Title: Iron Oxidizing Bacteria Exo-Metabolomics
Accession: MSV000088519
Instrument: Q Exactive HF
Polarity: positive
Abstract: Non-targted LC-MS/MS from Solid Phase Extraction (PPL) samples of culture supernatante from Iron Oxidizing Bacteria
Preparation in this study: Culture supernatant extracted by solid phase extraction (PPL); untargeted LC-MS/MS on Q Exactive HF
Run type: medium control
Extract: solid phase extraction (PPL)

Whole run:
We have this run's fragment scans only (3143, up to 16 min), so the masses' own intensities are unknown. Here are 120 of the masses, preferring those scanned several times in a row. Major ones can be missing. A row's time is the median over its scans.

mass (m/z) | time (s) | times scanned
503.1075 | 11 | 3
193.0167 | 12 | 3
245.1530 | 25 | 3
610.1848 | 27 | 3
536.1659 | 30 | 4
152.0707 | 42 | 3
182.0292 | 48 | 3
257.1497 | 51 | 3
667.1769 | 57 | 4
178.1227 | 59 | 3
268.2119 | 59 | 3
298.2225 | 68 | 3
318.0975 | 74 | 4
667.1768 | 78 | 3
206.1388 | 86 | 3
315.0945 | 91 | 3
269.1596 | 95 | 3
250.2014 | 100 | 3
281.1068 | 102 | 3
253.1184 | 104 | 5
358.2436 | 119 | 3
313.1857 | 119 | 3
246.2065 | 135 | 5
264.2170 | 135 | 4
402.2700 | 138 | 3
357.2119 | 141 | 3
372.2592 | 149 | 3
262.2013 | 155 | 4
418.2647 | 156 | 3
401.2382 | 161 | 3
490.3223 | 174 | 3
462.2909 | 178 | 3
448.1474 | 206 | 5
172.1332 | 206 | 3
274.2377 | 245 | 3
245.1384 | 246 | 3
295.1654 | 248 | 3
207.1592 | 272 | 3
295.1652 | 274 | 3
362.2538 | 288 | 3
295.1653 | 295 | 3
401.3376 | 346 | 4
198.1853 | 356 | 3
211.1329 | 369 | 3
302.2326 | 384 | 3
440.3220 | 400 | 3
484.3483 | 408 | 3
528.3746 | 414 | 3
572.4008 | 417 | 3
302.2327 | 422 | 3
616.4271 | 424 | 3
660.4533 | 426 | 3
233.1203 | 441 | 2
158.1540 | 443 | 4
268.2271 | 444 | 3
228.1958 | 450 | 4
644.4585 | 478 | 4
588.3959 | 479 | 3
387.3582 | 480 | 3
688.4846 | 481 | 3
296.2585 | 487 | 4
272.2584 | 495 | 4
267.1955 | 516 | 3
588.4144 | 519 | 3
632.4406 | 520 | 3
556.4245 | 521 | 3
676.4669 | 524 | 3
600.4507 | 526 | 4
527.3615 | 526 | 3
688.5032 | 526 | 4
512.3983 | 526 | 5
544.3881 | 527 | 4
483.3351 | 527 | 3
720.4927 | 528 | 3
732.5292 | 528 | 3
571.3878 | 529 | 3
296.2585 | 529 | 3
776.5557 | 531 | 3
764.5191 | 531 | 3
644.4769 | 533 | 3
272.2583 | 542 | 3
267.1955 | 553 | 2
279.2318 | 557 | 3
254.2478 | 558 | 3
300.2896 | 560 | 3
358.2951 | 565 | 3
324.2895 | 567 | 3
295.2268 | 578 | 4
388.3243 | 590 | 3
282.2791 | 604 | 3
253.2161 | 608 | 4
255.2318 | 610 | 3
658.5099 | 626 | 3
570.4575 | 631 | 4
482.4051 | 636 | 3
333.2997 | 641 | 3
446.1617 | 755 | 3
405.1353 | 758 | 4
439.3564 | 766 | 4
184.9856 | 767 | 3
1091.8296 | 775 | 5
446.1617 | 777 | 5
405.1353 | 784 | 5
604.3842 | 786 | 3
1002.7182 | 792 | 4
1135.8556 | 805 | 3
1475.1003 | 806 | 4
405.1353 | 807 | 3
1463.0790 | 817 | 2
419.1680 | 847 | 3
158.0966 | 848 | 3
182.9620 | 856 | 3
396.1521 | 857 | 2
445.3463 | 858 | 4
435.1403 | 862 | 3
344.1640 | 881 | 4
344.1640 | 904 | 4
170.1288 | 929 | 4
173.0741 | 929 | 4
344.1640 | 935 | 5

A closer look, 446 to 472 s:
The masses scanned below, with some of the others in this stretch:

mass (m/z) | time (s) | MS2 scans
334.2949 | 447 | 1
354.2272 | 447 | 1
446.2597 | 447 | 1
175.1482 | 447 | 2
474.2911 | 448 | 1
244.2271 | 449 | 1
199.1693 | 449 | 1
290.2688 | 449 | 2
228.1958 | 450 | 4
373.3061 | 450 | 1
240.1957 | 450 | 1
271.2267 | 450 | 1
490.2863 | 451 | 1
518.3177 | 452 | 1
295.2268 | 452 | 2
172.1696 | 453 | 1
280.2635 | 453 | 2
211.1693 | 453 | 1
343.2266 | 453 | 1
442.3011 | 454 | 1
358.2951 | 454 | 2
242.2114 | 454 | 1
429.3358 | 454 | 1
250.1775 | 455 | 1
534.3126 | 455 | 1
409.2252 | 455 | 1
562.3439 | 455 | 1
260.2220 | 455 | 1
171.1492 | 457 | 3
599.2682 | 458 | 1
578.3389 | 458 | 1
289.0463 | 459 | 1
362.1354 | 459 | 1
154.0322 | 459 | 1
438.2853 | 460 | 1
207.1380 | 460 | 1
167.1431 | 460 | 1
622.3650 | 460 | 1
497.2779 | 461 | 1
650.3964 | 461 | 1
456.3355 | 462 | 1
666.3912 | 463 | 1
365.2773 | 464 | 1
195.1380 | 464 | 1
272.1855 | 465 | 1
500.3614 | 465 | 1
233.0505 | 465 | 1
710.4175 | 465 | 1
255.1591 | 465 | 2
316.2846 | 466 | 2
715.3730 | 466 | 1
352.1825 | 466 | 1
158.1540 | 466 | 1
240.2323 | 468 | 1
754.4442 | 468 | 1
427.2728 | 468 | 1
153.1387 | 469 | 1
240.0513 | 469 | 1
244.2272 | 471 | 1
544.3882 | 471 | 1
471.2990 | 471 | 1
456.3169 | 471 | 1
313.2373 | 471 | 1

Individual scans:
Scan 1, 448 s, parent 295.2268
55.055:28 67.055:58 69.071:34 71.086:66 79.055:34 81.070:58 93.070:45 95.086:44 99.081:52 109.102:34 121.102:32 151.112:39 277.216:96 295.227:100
The ion is C18H31O3+.
Annotated peaks:
  55.055 = C4H7+
  67.055 = C5H7+
  69.071 = C5H9+
  71.086 = C5H11+
  79.055 = C6H7+
  81.070 = C6H9+
  93.070 = C7H9+
  95.086 = C7H11+
  99.081 = C6H11O+ (loss of C12H20O2)
  109.102 = C8H13+ (loss of C10H18O3)
  121.102 = C9H13+ (loss of C9H18O3)
  151.112 = C10H15O+ (loss of C8H16O2)
  295.227 = C18H31O3+ precursor

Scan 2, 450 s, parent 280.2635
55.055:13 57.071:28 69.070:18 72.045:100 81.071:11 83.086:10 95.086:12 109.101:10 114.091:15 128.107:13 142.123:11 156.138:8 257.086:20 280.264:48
The ion is C18H34NO+.
Annotated peaks:
  55.055 = C4H7+
  57.071 = C4H9+
  69.070 = C5H9+
  72.045 = C3H6NO+
  81.071 = C6H9+ (loss of C12H25NO)
  83.086 = C6H11+ (loss of C12H23NO)
  95.086 = C7H11+ (loss of C11H23NO)
  109.101 = C8H13+ (loss of C10H21NO)
  114.091 = C6H12NO+ (loss of C12H22)
  128.107 = C7H14NO+ (loss of C11H20)
  142.123 = C8H16NO+ (loss of C10H18)
  156.138 = C9H18NO+ (loss of C9H16)
  280.264 = C18H34NO+ precursor

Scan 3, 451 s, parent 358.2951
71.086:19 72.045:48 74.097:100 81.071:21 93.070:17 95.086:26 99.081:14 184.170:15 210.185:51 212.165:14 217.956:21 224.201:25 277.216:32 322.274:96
The ion is C20H40NO4+.
Annotated peaks:
  71.086 = C5H11+
  72.045 = C3H6NO+
  74.097 = C4H12N+
  81.071 = C6H9+
  93.070 = C7H9+
  95.086 = C7H11+
  99.081 = C6H11O+
  184.170 = C11H22NO+ (loss of C9H18O3)
  210.185 = C13H24NO+ (loss of C7H16O3)
  212.165 = C12H22NO2+ (loss of C8H18O2)
  224.201 = C14H26NO+ (loss of C6H14O3)

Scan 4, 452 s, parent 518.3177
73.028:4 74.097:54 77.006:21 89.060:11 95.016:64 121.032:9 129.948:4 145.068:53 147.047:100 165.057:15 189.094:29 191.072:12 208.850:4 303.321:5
By mass alone: 89.060 C4H9O2+, 74.097 C4H12N+.

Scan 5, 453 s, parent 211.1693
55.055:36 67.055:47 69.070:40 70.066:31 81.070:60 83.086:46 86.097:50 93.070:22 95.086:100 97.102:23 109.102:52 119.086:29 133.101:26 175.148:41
Neutral losses: 2 H2O to 175.148. By mass alone: 109.102 C8H13+, 97.102 C7H13+, 95.086 C7H11+, 93.070 C7H9+, 83.086 C6H11+, 81.070 C6H9+, 69.070 C5H9+, 67.055 C5H7+.

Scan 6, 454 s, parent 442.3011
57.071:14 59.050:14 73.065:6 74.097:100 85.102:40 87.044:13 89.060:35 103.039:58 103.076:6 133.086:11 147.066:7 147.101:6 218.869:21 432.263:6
Ion formula probably C20H44NO9+. The call may need more than this one scan.
Annotated peaks:
  57.071 = C4H9+
  59.050 = C3H7O+
  73.065 = C4H9O+
  85.102 = C6H13+
  87.044 = C4H7O2+
  89.060 = C4H9O2+
  103.039 = C4H7O3+
  103.076 = C5H11O2+
  133.086 = C6H13O3+
  147.066 = C6H11O4+
  147.101 = C7H15O3+

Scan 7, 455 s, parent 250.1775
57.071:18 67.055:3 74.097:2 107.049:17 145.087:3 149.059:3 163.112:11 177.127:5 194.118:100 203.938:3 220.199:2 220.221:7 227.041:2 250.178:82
The ion is C13H25NNaO2+. This ion alone may not settle the call.

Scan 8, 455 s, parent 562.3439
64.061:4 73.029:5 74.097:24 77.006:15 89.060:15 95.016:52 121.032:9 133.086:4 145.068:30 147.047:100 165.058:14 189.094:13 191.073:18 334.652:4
By mass alone: 89.060 C4H9O2+, 74.097 C4H12N+. Commonly read as 89.060 (polyethylene glycol unit), though other structures fit.

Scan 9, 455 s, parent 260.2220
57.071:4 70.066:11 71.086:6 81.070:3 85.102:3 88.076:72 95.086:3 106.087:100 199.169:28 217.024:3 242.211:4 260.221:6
Likely N,N-bis(2-hydroxyethyl)decanamide, CCCCCCCCCC(=O)N(CCO)CCO (C14H29NO3, [M+H]+). Likely class: Fatty Acyls.
Annotated peaks:
  70.066 = C4H8N+ (loss of C10H22O3)
  71.086 = C5H11+ (*CCCCC)
  88.076 = C4H10NO+ (loss of C10H20O2)
  106.087 = C4H12NO2+ (*N(CCO)CCO)
  199.169 = C12H23O2+ (loss of C2H7NO)
  260.221 = C14H30NO3+ precursor
Chance of each structure for C14H29NO3 [M+H]+:
  N,N-bis(2-hydroxyethyl)decanamide, CCCCCCCCCC(=O)N(CCO)CCO 77%
  something else 23%

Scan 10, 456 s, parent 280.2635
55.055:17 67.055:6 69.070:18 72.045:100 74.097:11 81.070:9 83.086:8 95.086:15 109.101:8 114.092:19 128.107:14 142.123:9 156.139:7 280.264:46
The ion is C18H34NO+.
Annotated peaks:
  55.055 = C4H7+
  67.055 = C5H7+
  69.070 = C5H9+
  72.045 = C3H6NO+
  74.097 = C4H12N+
  81.070 = C6H9+ (loss of C12H25NO)
  83.086 = C6H11+ (loss of C12H23NO)
  95.086 = C7H11+ (loss of C11H23NO)
  109.101 = C8H13+ (loss of C10H21NO)
  114.092 = C6H12NO+ (loss of C12H22)
  128.107 = C7H14NO+ (loss of C11H20)
  142.123 = C8H16NO+ (loss of C10H18)
  156.139 = C9H18NO+ (loss of C9H16)
  280.264 = C18H34NO+ precursor

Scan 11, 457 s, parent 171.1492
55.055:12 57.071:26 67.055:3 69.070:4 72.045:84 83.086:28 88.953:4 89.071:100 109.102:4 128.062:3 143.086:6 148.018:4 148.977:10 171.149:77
C9H19N2O+; most likely C9H18N2O as [M+H]+. No structure assigned.
Annotated peaks:
  55.055 = C4H7+ (loss of C5H12N2O)
  57.071 = C4H9+ (loss of C5H10N2O)
  69.070 = C5H9+ (loss of C4H10N2O)
  72.045 = C3H6NO+ (loss of C6H13N)
  83.086 = C6H11+ (loss of C3H8N2O)
  89.071 = C3H9N2O+ (loss of C6H10)
  171.149 = C9H19N2O+ precursor
Chance of each structure for C9H18N2O [M+H]+:
  3-Cyclohexyl-1,1-dimethylurea, CN(C)C(=O)NC1CCCCC1 49%
  something else 51%

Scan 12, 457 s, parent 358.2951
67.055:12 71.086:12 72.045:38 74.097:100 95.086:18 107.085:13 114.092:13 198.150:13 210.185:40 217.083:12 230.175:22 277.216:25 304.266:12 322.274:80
The ion is C20H40NO4+.
Annotated peaks:
  67.055 = C5H7+
  71.086 = C5H11+
  72.045 = C3H6NO+
  74.097 = C4H12N+
  95.086 = C7H11+
  107.085 = C8H11+
  114.092 = C6H12NO+
  198.150 = C11H20NO2+ (loss of C9H20O2)
  210.185 = C13H24NO+ (loss of C7H16O3)
  277.216 = C18H29O2+

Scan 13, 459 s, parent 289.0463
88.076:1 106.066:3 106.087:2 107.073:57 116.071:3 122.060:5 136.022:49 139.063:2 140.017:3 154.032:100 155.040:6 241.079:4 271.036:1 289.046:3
C14H13N2OS2+; most likely C14H12N2OS2 as [M+H]+. No structure assigned. Likely class: Benzothiazoles.
Annotated peaks:
  107.073 = C7H9N+•
  122.060 = C7H8NO+ (loss of C7H5NS2)
  136.022 = C7H6NS+ (loss of C7H7NOS)
  154.032 = C7H8NOS+ (loss of C7H5NS)
  289.046 = C14H13N2OS2+ precursor

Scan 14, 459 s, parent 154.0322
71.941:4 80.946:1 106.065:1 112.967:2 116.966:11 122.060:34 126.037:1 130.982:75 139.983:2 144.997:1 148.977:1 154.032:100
The ion is C7H8NOS+.

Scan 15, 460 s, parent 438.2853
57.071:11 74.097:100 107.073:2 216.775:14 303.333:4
By mass alone: 74.097 C4H12N+. Ranked ion formulas (unconfirmed): C24H40NO6+ 0.39.

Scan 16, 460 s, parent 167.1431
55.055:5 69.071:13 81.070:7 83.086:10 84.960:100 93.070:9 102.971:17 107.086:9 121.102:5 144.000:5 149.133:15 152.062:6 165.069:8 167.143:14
The ion is C11H19O+. Much of the strong signal is not assigned to this ion.

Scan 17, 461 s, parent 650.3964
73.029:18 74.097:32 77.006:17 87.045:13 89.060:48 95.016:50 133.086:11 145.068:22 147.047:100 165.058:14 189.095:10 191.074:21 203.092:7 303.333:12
By mass alone: 133.086 C6H13O3+, 89.060 C4H9O2+, 87.045 C4H7O2+, 74.097 C4H12N+, 73.029 C3H5O2+. Commonly read as 89.060 (polyethylene glycol unit), though other structures fit.

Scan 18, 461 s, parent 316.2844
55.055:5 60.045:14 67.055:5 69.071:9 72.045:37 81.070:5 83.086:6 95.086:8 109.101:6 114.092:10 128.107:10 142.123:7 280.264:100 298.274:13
The ion is C18H38NO3+.
Annotated peaks:
  55.055 = C4H7+
  60.045 = C2H6NO+
  67.055 = C5H7+
  69.071 = C5H9+
  72.045 = C3H6NO+
  81.070 = C6H9+
  83.086 = C6H11+
  95.086 = C7H11+
  109.101 = C8H13+
  114.092 = C6H12NO+
  128.107 = C7H14NO+ (loss of C11H24O2)
  142.123 = C8H16NO+ (loss of C10H22O2)
  280.264 = C18H34NO+ (loss of 2 H2O)
  298.274 = C18H36NO2+ (loss of H2O)

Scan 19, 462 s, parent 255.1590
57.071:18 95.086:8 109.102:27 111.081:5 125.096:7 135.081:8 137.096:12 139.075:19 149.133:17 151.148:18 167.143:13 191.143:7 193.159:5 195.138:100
C14H23O4+; most likely C14H22O4 as [M+H]+. No structure assigned.
Annotated peaks:
  57.071 = C4H9+ (loss of C10H14O4)
  95.086 = C7H11+ (loss of C7H12O4)
  109.102 = C8H13+ (loss of C6H10O4)
  111.081 = C7H11O+ (loss of C7H12O3)
  125.096 = C8H13O+ (loss of C6H10O3)
  135.081 = C9H11O+ (loss of C5H12O3)
  137.096 = C9H13O+ (loss of C5H10O3)
  139.075 = C8H11O2+ (loss of C6H12O2)
  149.133 = C11H17+ (loss of C3H6O4)
  151.148 = C11H19+ (loss of C3H4O4)
  167.143 = C11H19O+ (loss of C3H4O3)
  191.143 = C13H19O+ (loss of CH2O2 + H2O)
  193.159 = C13H21O+ (loss of CH2O3)
  195.138 = C12H19O2+ (loss of C2H4O2)

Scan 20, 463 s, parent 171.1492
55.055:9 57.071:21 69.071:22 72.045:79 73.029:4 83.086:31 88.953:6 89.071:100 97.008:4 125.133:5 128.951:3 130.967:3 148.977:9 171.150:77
C9H19N2O+; most likely C9H18N2O as [M+H]+. No structure assigned.
Annotated peaks:
  55.055 = C4H7+ (loss of C5H12N2O)
  57.071 = C4H9+ (loss of C5H10N2O)
  69.071 = C5H9+ (loss of C4H10N2O)
  72.045 = C3H6NO+ (loss of C6H13N)
  83.086 = C6H11+ (loss of C3H8N2O)
  89.071 = C3H9N2O+ (loss of C6H10)
  171.150 = C9H19N2O+ precursor
Chance of each structure for C9H18N2O [M+H]+:
  3-Cyclohexyl-1,1-dimethylurea, CN(C)C(=O)NC1CCCCC1 49%
  something else 51%

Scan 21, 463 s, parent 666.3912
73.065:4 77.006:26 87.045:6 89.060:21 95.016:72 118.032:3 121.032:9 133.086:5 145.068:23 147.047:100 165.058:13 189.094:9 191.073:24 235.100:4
By mass alone: 133.086 C6H13O3+, 89.060 C4H9O2+, 87.045 C4H7O2+. Commonly read as 89.060 (polyethylene glycol unit), though other structures fit.

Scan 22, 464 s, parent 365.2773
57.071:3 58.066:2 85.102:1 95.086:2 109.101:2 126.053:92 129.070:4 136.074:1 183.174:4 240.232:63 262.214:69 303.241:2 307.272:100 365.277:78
The ion is C19H38N2NaO3+. Likely class: Carboxylic acids and derivatives.
Annotated peaks:
  126.053 = C4H9NNaO2+
  240.232 = C15H30NO+ (loss of C4H8NNaO2)
  262.214 = C15H29NNaO+ (loss of C4H9NO2)
  365.277 = C19H38N2NaO3+ precursor

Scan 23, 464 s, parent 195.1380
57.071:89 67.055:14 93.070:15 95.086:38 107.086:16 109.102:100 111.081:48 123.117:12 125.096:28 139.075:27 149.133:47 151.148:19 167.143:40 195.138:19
The ion is C12H19O2+.
Annotated peaks:
  57.071 = C4H9+ (loss of C8H10O2)
  67.055 = C5H7+ (loss of C7H12O2)
  93.070 = C7H9+ (loss of C5H10O2)
  95.086 = C7H11+ (loss of C5H8O2)
  107.086 = C8H11+ (loss of C4H8O2)
  109.102 = C8H13+ (loss of C4H6O2)
  111.081 = C7H11O+ (loss of C5H8O)
  123.117 = C9H15+ (loss of C3H4O2)
  125.096 = C8H13O+ (loss of C4H6O)
  139.075 = C8H11O2+ (loss of C4H8)
  149.133 = C11H17+ (loss of CH2O2)
  151.148 = C11H19+ (loss of CO2)
  167.143 = C11H19O+ (loss of CO)
  195.138 = C12H19O2+ precursor

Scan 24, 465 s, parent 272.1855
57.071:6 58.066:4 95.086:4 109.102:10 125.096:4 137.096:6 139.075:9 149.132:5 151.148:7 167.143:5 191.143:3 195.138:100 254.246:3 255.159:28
Elutes with scan 19, and the two masses fit one molecule, C14H22O4, as [M+H]+ there and [M+NH4]+ here. The ion is then C14H26NO4+.
Annotated peaks:
  57.071 = C4H9+
  109.102 = C8H13+ (loss of C6H13NO4)
  137.096 = C9H13O+ (loss of C5H13NO3)
  139.075 = C8H11O2+ (loss of C6H15NO2)
  149.132 = C11H17+ (loss of C3H9NO4)
  151.148 = C11H19+ (loss of C3H7NO4)
  195.138 = C12H19O2+ (loss of C2H7NO2)
  255.159 = C14H23O4+ (loss of NH3)
Chance of each structure for C14H22O4 [M+NH4]+:
  CCC1(C(C)C)OC(=O)C(=C(C)OC(C)=O)C1C 16%
  CC(C)(C)CC(C)(C)C1=CC(=O)OC1CC(=O)O 6%
  CCC1(CC)OC(=O)C(=C(C)OC(C)=O)C1(C)C 5%
  something else 73%

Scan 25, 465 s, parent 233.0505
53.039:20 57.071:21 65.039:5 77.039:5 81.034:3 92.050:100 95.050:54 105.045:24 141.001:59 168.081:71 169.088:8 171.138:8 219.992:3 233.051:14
By mass alone: 105.045 C6H5N2+, 92.050 C6H6N+.

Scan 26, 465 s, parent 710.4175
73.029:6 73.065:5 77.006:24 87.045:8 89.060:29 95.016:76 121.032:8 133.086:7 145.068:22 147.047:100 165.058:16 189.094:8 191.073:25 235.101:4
By mass alone: 133.086 C6H13O3+, 89.060 C4H9O2+, 87.045 C4H7O2+. Commonly read as 89.060 (polyethylene glycol unit), though other structures fit.

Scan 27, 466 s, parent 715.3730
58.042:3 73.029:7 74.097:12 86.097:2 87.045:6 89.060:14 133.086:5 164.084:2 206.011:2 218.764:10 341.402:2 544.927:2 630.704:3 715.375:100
By mass alone: 89.060 C4H9O2+, 86.097 C5H12N+, 73.029 C3H5O2+. Commonly read as 89.060 (polyethylene glycol unit), 86.097 (leucine or isoleucine immonium), though other structures fit.

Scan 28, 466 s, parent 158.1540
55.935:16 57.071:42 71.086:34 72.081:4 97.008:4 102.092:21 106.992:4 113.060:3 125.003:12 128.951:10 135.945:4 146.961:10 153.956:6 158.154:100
C9H20NO+; most likely C9H19NO as [M+H]+. No structure assigned.
Annotated peaks:
  57.071 = C4H9+ (loss of C5H11NO)
  71.086 = C5H11+ (loss of C4H9NO)
  72.081 = C4H10N+ (loss of C5H10O)
  102.092 = C5H12NO+ (loss of C4H8)
  158.154 = C9H20NO+ precursor
Chance of each structure for C9H19NO [M+H]+:
  3-methyl-N-(2-methylpropyl)butanamide, CC(C)CNC(=O)CC(C)C 6%
  N-(2-methylpropyl)pentanamide, CCCCC(=O)NCC(C)C 6%
  N,N-dibutylformamide, CCCCN(C=O)CCCC 5%
  something else 83%

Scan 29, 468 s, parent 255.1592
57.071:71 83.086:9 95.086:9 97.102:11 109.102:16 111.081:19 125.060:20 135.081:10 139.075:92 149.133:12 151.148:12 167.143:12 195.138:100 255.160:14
The ion is C14H23O4+.
Annotated peaks:
  57.071 = C4H9+ (loss of C10H14O4)
  83.086 = C6H11+ (loss of C8H12O4)
  95.086 = C7H11+ (loss of C7H12O4)
  97.102 = C7H13+ (loss of C7H10O4)
  109.102 = C8H13+ (loss of C6H10O4)
  111.081 = C7H11O+ (loss of C7H12O3)
  125.060 = C7H9O2+ (loss of C7H14O2)
  135.081 = C9H11O+ (loss of C5H12O3)
  139.075 = C8H11O2+ (loss of C6H12O2)
  149.133 = C11H17+ (loss of C3H6O4)
  151.148 = C11H19+ (loss of C3H4O4)
  167.143 = C11H19O+ (loss of C3H4O3)
  195.138 = C12H19O2+ (loss of C2H4O2)
  255.160 = C14H23O4+ precursor

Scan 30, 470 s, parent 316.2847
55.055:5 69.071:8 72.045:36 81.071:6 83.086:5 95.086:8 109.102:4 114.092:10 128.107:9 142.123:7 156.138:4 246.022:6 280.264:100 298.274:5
The ion is C18H38NO3+.
Annotated peaks:
  55.055 = C4H7+
  69.071 = C5H9+
  72.045 = C3H6NO+
  81.071 = C6H9+
  83.086 = C6H11+
  95.086 = C7H11+
  109.102 = C8H13+
  114.092 = C6H12NO+
  128.107 = C7H14NO+ (loss of C11H24O2)
  142.123 = C8H16NO+ (loss of C10H22O2)
  280.264 = C18H34NO+ (loss of 2 H2O)

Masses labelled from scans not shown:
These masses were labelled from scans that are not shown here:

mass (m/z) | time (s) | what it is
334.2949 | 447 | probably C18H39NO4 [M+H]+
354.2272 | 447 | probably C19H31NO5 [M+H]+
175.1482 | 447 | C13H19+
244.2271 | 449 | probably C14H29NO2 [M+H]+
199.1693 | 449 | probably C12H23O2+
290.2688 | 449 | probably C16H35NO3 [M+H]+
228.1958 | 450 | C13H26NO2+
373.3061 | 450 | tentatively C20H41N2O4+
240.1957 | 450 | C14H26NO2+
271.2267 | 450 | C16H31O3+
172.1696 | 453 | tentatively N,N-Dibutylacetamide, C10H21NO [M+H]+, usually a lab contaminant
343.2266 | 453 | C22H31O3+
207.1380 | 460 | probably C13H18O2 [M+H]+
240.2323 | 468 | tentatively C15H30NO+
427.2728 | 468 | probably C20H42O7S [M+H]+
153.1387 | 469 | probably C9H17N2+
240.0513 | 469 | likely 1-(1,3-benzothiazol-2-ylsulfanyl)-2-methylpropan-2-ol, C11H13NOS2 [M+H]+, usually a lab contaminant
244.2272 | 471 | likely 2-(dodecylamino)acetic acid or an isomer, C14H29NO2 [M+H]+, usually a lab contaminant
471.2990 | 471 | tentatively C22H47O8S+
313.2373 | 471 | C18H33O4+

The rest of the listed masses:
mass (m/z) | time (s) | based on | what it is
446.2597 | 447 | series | likely a PEG-type polymer or detergent, in a series 44.026 Da apart in neutral mass
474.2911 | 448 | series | likely a PEG-type polymer or detergent, in a series 44.026 Da apart in neutral mass
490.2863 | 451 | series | likely a PEG-type polymer or detergent, in a series 44.026 Da apart in neutral mass
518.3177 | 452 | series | likely a PEG-type polymer or detergent, in a series 44.026 Da apart in neutral mass
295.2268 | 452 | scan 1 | C18H31O3+
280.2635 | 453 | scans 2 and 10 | C18H34NO+
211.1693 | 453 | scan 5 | unknown
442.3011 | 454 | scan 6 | tentatively C20H44NO9+
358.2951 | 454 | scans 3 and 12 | C20H40NO4+
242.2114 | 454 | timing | probably [M+H-H2O]+ of the molecule that gives 260.2220 (likely N,N-bis(2-hydroxyethyl)decanamide), usually a lab contaminant
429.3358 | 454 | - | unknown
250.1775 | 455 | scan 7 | probably C13H25NNaO2+
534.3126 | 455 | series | likely a PEG-type polymer or detergent, in a series 44.026 Da apart in neutral mass
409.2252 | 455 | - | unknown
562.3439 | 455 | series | likely a PEG-type polymer or detergent, in a series 44.026 Da apart in neutral mass
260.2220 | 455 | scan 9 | likely N,N-bis(2-hydroxyethyl)decanamide, C14H29NO3 [M+H]+, usually a lab contaminant
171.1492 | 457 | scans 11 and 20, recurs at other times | probably C9H18N2O [M+H]+ (perhaps background, or a peak's tail)
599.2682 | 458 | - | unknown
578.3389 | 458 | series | likely a PEG-type polymer or detergent, in a series 44.026 Da apart in neutral mass
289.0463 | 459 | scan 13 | probably C14H12N2OS2 [M+H]+
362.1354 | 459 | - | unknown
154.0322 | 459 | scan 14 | probably C7H8NOS+
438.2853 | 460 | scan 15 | unknown
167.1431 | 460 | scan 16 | probably C11H19O+ (the spectrum may be mixed)
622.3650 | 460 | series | likely a PEG-type polymer or detergent, in a series 44.026 Da apart in neutral mass
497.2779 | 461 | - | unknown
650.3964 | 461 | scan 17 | unknown
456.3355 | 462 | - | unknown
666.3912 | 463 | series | likely a PEG-type polymer or detergent, in a series 44.026 Da apart in neutral mass
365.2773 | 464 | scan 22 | C19H38N2NaO3+
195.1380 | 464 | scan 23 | C12H19O2+
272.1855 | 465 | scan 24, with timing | probably [M+NH4]+ of the molecule that gives 255.1591 (C14H22O4)
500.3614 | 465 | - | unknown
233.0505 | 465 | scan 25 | unknown
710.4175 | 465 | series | likely a PEG-type polymer or detergent, in a series 44.026 Da apart in neutral mass
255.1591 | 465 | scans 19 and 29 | probably C14H22O4 [M+H]+
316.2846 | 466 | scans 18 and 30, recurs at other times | C18H38NO3+ (perhaps background, or a peak's tail)
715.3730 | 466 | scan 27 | unknown
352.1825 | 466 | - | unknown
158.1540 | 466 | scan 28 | probably C9H19NO [M+H]+
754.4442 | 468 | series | likely a PEG-type polymer or detergent, in a series 44.026 Da apart in neutral mass
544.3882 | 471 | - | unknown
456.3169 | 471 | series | likely a PEG-type polymer or detergent, in a series 44.026 Da apart in neutral mass

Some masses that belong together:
- At 455 s, 2 masses probably come from one molecule, likely N,N-bis(2-hydroxyethyl)decanamide (C14H29NO3), usually a lab contaminant: 260.2220 [M+H]+ and 242.2114 [M+H-H2O]+.
- At 465 s, 2 masses probably come from one molecule, C14H22O4: 255.1591 [M+H]+ and 272.1855 [M+NH4]+.